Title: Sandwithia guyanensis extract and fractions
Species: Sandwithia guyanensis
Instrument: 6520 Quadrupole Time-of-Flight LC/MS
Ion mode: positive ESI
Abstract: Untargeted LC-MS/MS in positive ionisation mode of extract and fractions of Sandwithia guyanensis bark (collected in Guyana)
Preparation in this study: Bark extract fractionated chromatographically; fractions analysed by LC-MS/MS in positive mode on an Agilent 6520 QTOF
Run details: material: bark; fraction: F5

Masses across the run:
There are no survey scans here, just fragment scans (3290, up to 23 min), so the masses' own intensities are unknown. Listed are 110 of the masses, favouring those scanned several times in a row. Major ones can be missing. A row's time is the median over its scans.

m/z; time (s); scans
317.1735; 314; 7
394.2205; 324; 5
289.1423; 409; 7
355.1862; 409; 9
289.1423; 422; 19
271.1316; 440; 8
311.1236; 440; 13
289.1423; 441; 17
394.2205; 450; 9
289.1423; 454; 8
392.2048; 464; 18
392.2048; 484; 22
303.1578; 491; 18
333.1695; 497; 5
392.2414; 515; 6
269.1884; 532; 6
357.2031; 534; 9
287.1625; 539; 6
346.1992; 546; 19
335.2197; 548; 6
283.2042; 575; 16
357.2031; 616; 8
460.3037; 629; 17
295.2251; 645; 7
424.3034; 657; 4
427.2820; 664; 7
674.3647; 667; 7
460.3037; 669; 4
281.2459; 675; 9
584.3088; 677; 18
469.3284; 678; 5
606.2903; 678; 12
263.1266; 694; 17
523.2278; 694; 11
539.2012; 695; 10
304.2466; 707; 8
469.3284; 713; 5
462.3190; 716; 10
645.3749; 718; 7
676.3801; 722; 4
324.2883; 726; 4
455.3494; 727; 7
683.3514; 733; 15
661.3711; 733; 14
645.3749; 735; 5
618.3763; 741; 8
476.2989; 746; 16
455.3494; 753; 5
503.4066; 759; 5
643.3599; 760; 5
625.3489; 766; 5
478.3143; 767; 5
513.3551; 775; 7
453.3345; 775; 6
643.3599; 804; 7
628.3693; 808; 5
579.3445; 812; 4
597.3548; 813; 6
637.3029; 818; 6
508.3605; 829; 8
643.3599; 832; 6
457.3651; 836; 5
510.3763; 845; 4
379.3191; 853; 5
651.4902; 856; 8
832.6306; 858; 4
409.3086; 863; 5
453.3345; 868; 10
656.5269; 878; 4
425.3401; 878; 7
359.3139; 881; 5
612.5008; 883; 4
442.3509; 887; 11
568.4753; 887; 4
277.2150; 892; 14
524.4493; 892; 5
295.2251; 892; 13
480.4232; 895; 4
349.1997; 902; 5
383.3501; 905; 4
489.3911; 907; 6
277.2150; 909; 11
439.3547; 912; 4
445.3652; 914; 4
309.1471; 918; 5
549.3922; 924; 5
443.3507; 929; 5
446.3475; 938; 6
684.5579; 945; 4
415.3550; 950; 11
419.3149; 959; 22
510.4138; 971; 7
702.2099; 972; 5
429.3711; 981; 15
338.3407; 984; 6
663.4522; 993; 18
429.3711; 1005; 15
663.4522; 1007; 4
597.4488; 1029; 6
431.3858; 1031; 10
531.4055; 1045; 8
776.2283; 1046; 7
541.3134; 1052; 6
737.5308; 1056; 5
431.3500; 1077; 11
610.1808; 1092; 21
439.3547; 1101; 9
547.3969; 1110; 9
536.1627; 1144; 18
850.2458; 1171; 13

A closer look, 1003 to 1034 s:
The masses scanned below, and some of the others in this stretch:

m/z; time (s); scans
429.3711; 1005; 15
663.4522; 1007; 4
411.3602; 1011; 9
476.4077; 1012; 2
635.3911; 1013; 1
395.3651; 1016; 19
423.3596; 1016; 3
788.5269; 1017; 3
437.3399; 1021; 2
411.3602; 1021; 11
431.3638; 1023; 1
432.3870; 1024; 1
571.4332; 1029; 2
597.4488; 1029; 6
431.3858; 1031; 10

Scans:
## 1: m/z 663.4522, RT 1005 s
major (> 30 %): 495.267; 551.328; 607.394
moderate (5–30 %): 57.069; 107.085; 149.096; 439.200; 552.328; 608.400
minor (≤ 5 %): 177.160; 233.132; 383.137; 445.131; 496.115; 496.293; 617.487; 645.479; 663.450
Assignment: Tris(2,4-di-tert-butylphenyl)phosphate, C42H63O4P, [M+H]+, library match (level 2). SMILES c1c(C(C)(C)C)ccc(OP(=O)(Oc2ccc(C(C)(C)C)cc2C(C)(C)C)Oc2ccc(C(C)(C)C)cc2C(C)(C)C)c1C(C)(C)C.
Fragment ions: 663.450 C42H64O4P+ (precursor) | 607.394 C38H56O4P+ loss of C4H8 | 551.328 C34H48O4P+ loss of C8H16 | 495.267 C30H40O4P+ loss of C12H24

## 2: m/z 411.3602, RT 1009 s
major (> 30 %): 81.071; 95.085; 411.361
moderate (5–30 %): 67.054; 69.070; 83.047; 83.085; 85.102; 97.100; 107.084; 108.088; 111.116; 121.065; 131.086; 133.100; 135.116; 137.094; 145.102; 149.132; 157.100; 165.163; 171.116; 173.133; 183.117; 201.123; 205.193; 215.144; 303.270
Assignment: Composition C29H47O+; not identified further. Confidence 0.98.
Fragment ions: 411.361 C29H47O+ (precursor) | 215.144 C15H19O+ loss of C14H28 | 183.117 C14H15+ | 173.133 C13H17+ | 171.116 C13H15+ | 145.102 C11H13+ | 131.086 C10H11+ | 121.065 C8H9O+ | 111.116 C8H15+ | 95.085 C7H11+ | 85.102 C6H13+ | 83.085 C6H11+ | 81.071 C6H9+ | 69.070 C5H9+ | 67.054 C5H7+

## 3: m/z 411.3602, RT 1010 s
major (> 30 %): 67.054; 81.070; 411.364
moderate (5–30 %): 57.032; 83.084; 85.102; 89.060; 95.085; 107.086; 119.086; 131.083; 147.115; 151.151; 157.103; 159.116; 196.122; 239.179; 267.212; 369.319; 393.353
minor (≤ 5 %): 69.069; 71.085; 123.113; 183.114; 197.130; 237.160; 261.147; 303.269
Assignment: Composition C29H47O+; not identified further. Confidence 0.95.
Fragment ions: 411.364 C29H47O+ (precursor) | 393.353 C29H45+ loss of H2O | 267.212 C20H27+ loss of C9H20O | 239.179 C18H23+ loss of C11H24O | 119.086 C9H11+ | 107.086 C8H11+ | 95.085 C7H11+ | 85.102 C6H13+ | 81.070 C6H9+ | 71.085 C5H11+ | 67.054 C5H7+
Ranked candidates for C29H46O [M+H]+: CCC(C=CC(C)C1CCC2C3CC(=O)C45CC4CCC5(C)C3CCC12C)C(C)C 11% | Stigmasta-3,5-dien-7-one, CCC(CCC(C)C1CCC2C3C(=O)C=C4C=CCCC4(C)C3CCC12C)C(C)C 10% | CC(CC1=CCCCCC1)C1CCC2C3CC=C4CC(O)CCC4(C)C3CCC12C 6% | Calysterol, CC(C)C1=C(CC(C)C2CCC3C4CC=C5CC(O)CCC5(C)C4CCC23C)C1C 6% | CC1=C(C(C)C)C1CC(C)C1CCC2C3CC=C4CC(O)CCC4(C)C3CCC12C 4% | none of these 63%

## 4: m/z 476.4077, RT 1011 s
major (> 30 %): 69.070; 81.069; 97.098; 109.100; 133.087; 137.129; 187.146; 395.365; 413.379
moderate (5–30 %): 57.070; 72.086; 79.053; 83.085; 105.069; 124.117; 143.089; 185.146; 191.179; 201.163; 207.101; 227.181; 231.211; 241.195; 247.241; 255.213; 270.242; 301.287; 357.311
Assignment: Tentative composition C30H54NO3+.

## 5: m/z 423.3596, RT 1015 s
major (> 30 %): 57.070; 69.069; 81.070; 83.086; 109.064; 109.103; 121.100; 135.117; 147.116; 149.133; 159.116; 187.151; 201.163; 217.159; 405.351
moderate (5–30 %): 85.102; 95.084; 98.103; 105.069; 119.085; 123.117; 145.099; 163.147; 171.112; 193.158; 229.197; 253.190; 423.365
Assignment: Tentative composition C30H47O+. A better scan would help confirm this.

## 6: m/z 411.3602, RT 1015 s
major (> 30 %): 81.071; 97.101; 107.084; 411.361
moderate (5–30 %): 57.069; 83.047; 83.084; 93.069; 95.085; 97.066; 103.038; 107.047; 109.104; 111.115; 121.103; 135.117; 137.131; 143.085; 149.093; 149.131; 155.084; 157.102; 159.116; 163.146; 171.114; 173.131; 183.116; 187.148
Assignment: Composition C29H47O+; not identified further. Confidence 0.96.
Fragment ions: 411.361 C29H47O+ (precursor) | 187.148 C14H19+ | 183.116 C14H15+ | 159.116 C12H15+ | 157.102 C12H13+ | 143.085 C11H11+ | 135.117 C10H15+ | 97.101 C7H13+ | 95.085 C7H11+ | 93.069 C7H9+ | 81.071 C6H9+ | 57.069 C4H9+

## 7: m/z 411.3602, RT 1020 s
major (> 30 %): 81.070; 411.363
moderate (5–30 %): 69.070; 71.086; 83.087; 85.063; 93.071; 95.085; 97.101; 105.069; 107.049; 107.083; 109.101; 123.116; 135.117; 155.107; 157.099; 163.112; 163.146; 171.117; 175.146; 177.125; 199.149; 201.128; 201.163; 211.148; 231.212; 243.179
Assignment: Composition C29H47O+; not identified further. Confidence 0.93.
Fragment ions: 411.363 C29H47O+ (precursor) | 211.148 C16H19+ | 201.163 C15H21+ | 201.128 C14H17O+ | 199.149 C15H19+ | 171.117 C13H15+ | 163.112 C11H15O+ | 135.117 C10H15+ | 123.116 C9H15+ | 109.101 C8H13+ | 107.049 C7H7O+ | 105.069 C8H9+ | 97.101 C7H13+ | 95.085 C7H11+ | 93.071 C7H9+ | 81.070 C6H9+ | 71.086 C5H11+ | 69.070 C5H9+

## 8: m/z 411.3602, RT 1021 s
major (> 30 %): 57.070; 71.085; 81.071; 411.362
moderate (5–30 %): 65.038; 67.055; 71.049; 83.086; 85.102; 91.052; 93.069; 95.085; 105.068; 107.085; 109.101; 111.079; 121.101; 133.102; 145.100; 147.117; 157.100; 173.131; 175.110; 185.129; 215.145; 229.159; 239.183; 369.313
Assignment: Tentative composition C29H47O+. Confidence 0.77.
Fragment ions: 411.362 C29H47O+ (precursor) | 229.159 C16H21O+ loss of C13H26 | 147.117 C11H15+ | 145.100 C11H13+ | 109.101 C8H13+ | 107.085 C8H11+ | 95.085 C7H11+ | 93.069 C7H9+ | 85.102 C6H13+ | 83.086 C6H11+ | 81.071 C6H9+ | 71.085 C5H11+ | 71.049 C4H7O+ | 67.055 C5H7+ | 65.038 C5H5+ | 57.070 C4H9+

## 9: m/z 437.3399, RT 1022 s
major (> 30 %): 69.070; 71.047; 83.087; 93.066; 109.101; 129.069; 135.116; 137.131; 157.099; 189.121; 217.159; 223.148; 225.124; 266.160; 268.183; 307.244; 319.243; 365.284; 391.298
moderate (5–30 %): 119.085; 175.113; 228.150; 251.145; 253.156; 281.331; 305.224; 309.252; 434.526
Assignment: Tentative composition C30H45O2+.

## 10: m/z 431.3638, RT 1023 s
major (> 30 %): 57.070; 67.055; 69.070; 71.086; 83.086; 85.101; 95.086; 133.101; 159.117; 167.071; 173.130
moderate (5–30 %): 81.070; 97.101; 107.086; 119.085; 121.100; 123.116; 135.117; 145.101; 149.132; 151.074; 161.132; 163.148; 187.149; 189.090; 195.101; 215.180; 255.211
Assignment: Low-mass fragments fit 163.148 C12H19+, 159.117 C12H15+, 149.132 C11H17+, 145.101 C11H13+, 135.117 C10H15+, 133.101 C10H13+, 123.116 C9H15+, 119.085 C9H11+, 107.086 C8H11+, 97.101 C7H13+, 95.086 C7H11+, 85.101 C6H13+, 83.086 C6H11+, 81.070 C6H9+, 71.086 C5H11+, 69.070 C5H9+, 67.055 C5H7+, 57.070 C4H9+.

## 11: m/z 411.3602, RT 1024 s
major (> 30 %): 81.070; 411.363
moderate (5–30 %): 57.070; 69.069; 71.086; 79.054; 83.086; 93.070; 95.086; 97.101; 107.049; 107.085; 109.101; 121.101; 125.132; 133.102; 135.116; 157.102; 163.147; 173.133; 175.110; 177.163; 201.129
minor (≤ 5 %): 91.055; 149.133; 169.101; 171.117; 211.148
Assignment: Composition C29H47O+; not identified further. Confidence 1.00.
Fragment ions: 411.363 C29H47O+ (precursor) | 211.148 C16H19+ | 177.163 C13H21+ | 173.133 C13H17+ | 163.147 C12H19+ | 157.102 C12H13+ | 133.102 C10H13+ | 125.132 C9H17+ | 109.101 C8H13+ | 107.085 C8H11+ | 107.049 C7H7O+ | 97.101 C7H13+ | 95.086 C7H11+ | 93.070 C7H9+ | 91.055 C7H7+ | 83.086 C6H11+ | 81.070 C6H9+ | 79.054 C6H7+ | 71.086 C5H11+ | 69.069 C5H9+ | 57.070 C4H9+

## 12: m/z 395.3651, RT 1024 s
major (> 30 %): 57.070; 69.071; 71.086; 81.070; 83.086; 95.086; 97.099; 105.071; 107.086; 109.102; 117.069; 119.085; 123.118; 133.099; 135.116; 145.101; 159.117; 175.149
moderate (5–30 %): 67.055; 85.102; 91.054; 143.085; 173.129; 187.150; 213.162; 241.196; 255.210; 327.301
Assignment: Composition C29H47+; not identified further. Confidence 0.99.
Fragment ions: 255.210 C19H27+ loss of C10H20 | 241.196 C18H25+ loss of C11H22 | 159.117 C12H15+ | 145.101 C11H13+ | 143.085 C11H11+ | 135.116 C10H15+ | 119.085 C9H11+ | 117.069 C9H9+ | 107.086 C8H11+ | 105.071 C8H9+ | 95.086 C7H11+ | 91.054 C7H7+ | 85.102 C6H13+ | 83.086 C6H11+ | 81.070 C6H9+ | 71.086 C5H11+ | 69.071 C5H9+ | 67.055 C5H7+ | 57.070 C4H9+

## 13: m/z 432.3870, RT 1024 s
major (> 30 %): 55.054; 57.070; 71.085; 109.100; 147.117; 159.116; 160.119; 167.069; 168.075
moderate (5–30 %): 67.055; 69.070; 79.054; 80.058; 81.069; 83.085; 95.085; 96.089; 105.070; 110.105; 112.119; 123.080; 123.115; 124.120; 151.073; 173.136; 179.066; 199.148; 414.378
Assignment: Neutral losses: H2O to 414.378. Low-mass fragments fit 147.117 C11H15+, 105.070 C8H9+, 95.085 C7H11+, 83.085 C6H11+, 79.054 C6H7+, 69.070 C5H9+, 67.055 C5H7+, 57.070 C4H9+, 55.054 C4H7+.

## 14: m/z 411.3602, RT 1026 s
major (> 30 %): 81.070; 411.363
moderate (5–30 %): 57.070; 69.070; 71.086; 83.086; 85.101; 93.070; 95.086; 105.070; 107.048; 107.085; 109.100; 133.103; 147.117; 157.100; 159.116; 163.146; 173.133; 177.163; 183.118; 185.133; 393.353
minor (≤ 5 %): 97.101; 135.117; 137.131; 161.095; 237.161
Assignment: Ion C29H47O+, likely [M+H]+ of C29H46O; structure open. Confidence 0.79. Class: Steroids and steroid derivatives.
Fragment ions: 411.363 C29H47O+ (precursor) | 393.353 C29H45+ loss of H2O | 185.133 C14H17+ | 177.163 C13H21+ | 173.133 C13H17+ | 159.116 C12H15+ | 147.117 C11H15+ | 135.117 C10H15+ | 109.100 C8H13+ | 107.085 C8H11+ | 105.070 C8H9+ | 97.101 C7H13+ | 95.086 C7H11+ | 93.070 C7H9+ | 85.101 C6H13+ | 83.086 C6H11+ | 81.070 C6H9+ | 71.086 C5H11+ | 69.070 C5H9+ | 57.070 C4H9+
Ranked candidates: Stigmasta-3,5-dien-7-one, CCC(CCC(C)C1CCC2C3C(=O)C=C4C=CCCC4(C)C3CCC12C)C(C)C as [M+H]+ 27% | CCC(CCC(C)C1CCC2C3C(=O)C=C4CC(O)CCC4(C)C3CCC12C)C(C)C as [M+H-H2O]+ 6% | Stigmasta-4,6-dien-3-one, CCC(CCC(C)C1CCC2C3C=CC4=CC(=O)CCC4(C)C3CCC12C)C(C)C as [M+H]+ 4% | none of these 63%

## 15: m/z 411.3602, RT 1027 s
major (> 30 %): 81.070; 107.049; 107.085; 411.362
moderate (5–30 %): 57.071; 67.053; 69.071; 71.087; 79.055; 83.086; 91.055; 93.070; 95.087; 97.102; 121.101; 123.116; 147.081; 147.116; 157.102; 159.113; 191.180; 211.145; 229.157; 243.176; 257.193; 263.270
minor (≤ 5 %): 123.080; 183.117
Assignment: Composition C29H47O+; not identified further. Confidence 0.91.
Fragment ions: 411.362 C29H47O+ (precursor) | 191.180 C14H23+ | 183.117 C14H15+ | 157.102 C12H13+ | 147.116 C11H15+ | 147.081 C10H11O+ | 123.116 C9H15+ | 123.080 C8H11O+ | 107.085 C8H11+ | 107.049 C7H7O+ | 97.102 C7H13+ | 93.070 C7H9+ | 91.055 C7H7+ | 83.086 C6H11+ | 81.070 C6H9+ | 79.055 C6H7+
Ranked candidates for C29H46O [M+H]+: CC(C)CCCC(C)C1CCC2C3=CC=C4C(C)(C)C(=O)CCC4(C)C3CCC21C 18% | C#CC1(O)CC2CCC3(C)C4CCC5(C)C(C(C)CCCC(C)C)CCC5C4CC213 4% | 4alpha-methyl-5alpha-ergosta-8,14,24(28)-trien-3beta-ol, C=C(CCC(C)C1CC=C2C3=C(CCC21C)C1(C)CCC(O)C(C)C1CC3)C(C)C 3% | none of these 75%

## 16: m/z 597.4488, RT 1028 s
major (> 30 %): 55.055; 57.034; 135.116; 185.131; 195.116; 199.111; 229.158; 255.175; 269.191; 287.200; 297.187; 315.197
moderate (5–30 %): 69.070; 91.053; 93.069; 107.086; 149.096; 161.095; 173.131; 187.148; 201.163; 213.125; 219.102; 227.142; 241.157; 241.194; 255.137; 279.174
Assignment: Tentative composition C38H61O5+. Confidence 0.80.
Fragment ions: 287.200 C19H27O2+ | 279.174 C20H23O+ | 269.191 C19H25O+ | 255.175 C18H23O+ | 255.137 C17H19O2+ | 229.158 C16H21O+ | 227.142 C16H19O+ | 219.102 C13H15O3+ | 201.163 C15H21+ | 199.111 C14H15O+ | 187.148 C14H19+ | 149.096 C10H13O+ | 135.116 C10H15+ | 107.086 C8H11+ | 93.069 C7H9+ | 69.070 C5H9+ | 57.034 C3H5O+ | 55.055 C4H7+

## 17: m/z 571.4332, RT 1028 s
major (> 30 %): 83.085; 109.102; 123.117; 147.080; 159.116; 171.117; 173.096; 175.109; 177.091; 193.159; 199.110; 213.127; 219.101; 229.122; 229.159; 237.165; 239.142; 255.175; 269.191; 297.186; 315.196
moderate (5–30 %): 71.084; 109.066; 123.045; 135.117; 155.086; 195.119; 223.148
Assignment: Tentative composition C36H59O5+. Confidence 0.59.
Fragment ions: 315.196 C20H27O3+ | 297.186 C20H25O2+ | 269.191 C19H25O+ | 255.175 C18H23O+ | 237.165 C18H21+ | 229.159 C16H21O+ | 229.122 C15H17O2+ | 223.148 C17H19+ | 219.101 C13H15O3+ | 213.127 C15H17O+ | 193.159 C13H21O+ | 177.091 C11H13O2+ | 173.096 C12H13O+ | 171.117 C13H15+ | 159.116 C12H15+ | 155.086 C12H11+ | 147.080 C10H11O+ | 135.117 C10H15+ | 123.117 C9H15+ | 123.045 C7H7O2+ | 109.102 C8H13+ | 83.085 C6H11+

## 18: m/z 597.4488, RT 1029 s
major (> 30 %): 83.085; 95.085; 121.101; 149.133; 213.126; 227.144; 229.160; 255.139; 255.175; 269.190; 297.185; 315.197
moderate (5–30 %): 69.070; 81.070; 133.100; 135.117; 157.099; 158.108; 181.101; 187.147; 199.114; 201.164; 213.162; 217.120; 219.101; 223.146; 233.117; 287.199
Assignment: Tentative composition C38H61O5+. Confidence 0.81.
Fragment ions: 315.197 C20H27O3+ | 297.185 C20H25O2+ | 269.190 C19H25O+ | 255.175 C18H23O+ | 233.117 C14H17O3+ | 229.160 C16H21O+ | 227.144 C16H19O+ | 201.164 C15H21+ | 187.147 C14H19+ | 181.101 C14H13+ | 158.108 C12H14+• | 149.133 C11H17+ | 135.117 C10H15+ | 133.100 C10H13+ | 95.085 C7H11+ | 83.085 C6H11+ | 81.070 C6H9+ | 69.070 C5H9+

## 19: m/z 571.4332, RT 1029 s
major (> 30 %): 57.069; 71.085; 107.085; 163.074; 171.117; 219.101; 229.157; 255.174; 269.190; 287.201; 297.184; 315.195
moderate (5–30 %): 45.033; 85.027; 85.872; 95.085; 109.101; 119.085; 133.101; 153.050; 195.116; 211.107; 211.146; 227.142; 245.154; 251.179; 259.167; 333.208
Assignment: Tentative composition C36H59O5+. Confidence 0.81.
Fragment ions: 333.208 C20H29O4+ | 315.195 C20H27O3+ | 287.201 C19H27O2+ | 269.190 C19H25O+ | 255.174 C18H23O+ | 251.179 C19H23+ | 245.154 C16H21O2+ | 219.101 C13H15O3+ | 195.116 C15H15+ | 171.117 C13H15+ | 133.101 C10H13+ | 119.085 C9H11+ | 109.101 C8H13+ | 107.085 C8H11+ | 95.085 C7H11+ | 71.085 C5H11+ | 57.069 C4H9+ | 45.033 C2H5O+

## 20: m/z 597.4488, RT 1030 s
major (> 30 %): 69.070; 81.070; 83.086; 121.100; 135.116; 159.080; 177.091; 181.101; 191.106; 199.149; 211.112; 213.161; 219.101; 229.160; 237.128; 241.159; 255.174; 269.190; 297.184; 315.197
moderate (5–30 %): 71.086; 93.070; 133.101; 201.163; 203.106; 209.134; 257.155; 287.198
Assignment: Tentative composition C38H61O5+. Confidence 0.81.
Fragment ions: 315.197 C20H27O3+ | 297.184 C20H25O2+ | 269.190 C19H25O+ | 255.174 C18H23O+ | 241.159 C17H21O+ | 237.128 C17H17O+ | 229.160 C16H21O+ | 219.101 C13H15O3+ | 211.112 C15H15O+ | 203.106 C13H15O2+ | 199.149 C15H19+ | 191.106 C12H15O2+ | 181.101 C14H13+ | 177.091 C11H13O2+ | 159.080 C11H11O+ | 133.101 C10H13+ | 93.070 C7H9+ | 83.086 C6H11+ | 81.070 C6H9+ | 71.086 C5H11+ | 69.070 C5H9+

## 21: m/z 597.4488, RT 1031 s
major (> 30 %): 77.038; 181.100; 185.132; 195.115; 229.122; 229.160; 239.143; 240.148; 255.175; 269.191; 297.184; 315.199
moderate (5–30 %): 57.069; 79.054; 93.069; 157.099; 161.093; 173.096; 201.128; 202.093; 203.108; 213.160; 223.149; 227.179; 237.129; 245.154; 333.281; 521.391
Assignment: Tentative composition C38H61O5+.

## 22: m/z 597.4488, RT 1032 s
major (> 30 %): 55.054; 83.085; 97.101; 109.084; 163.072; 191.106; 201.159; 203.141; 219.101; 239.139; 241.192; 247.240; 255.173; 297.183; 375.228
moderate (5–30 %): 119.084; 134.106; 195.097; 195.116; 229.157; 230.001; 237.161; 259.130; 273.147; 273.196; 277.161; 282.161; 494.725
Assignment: Tentative composition C38H61O5+. A better scan would help confirm this.

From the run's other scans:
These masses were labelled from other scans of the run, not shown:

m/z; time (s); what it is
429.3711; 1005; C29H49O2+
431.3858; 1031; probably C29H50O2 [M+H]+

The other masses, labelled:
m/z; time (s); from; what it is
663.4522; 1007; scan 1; putatively Tris(2,4-di-tert-butylphenyl)phosphate, C42H63O4P [M+H]+, usually a lab contaminant
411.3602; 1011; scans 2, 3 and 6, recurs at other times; C29H47O+ (perhaps background, or a peak's tail)
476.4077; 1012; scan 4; tentatively C30H54NO3+
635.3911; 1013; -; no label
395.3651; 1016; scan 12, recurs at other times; C29H47+ (perhaps background, or a peak's tail)
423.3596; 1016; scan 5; tentatively C30H47O+
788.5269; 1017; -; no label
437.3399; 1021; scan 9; tentatively C30H45O2+
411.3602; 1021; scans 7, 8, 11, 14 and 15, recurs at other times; probably C29H46O [M+H]+ (perhaps background, or a peak's tail)
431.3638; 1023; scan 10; no label
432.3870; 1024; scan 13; no label
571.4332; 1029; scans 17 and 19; tentatively C36H59O5+
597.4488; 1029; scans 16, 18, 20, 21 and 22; tentatively C38H61O5+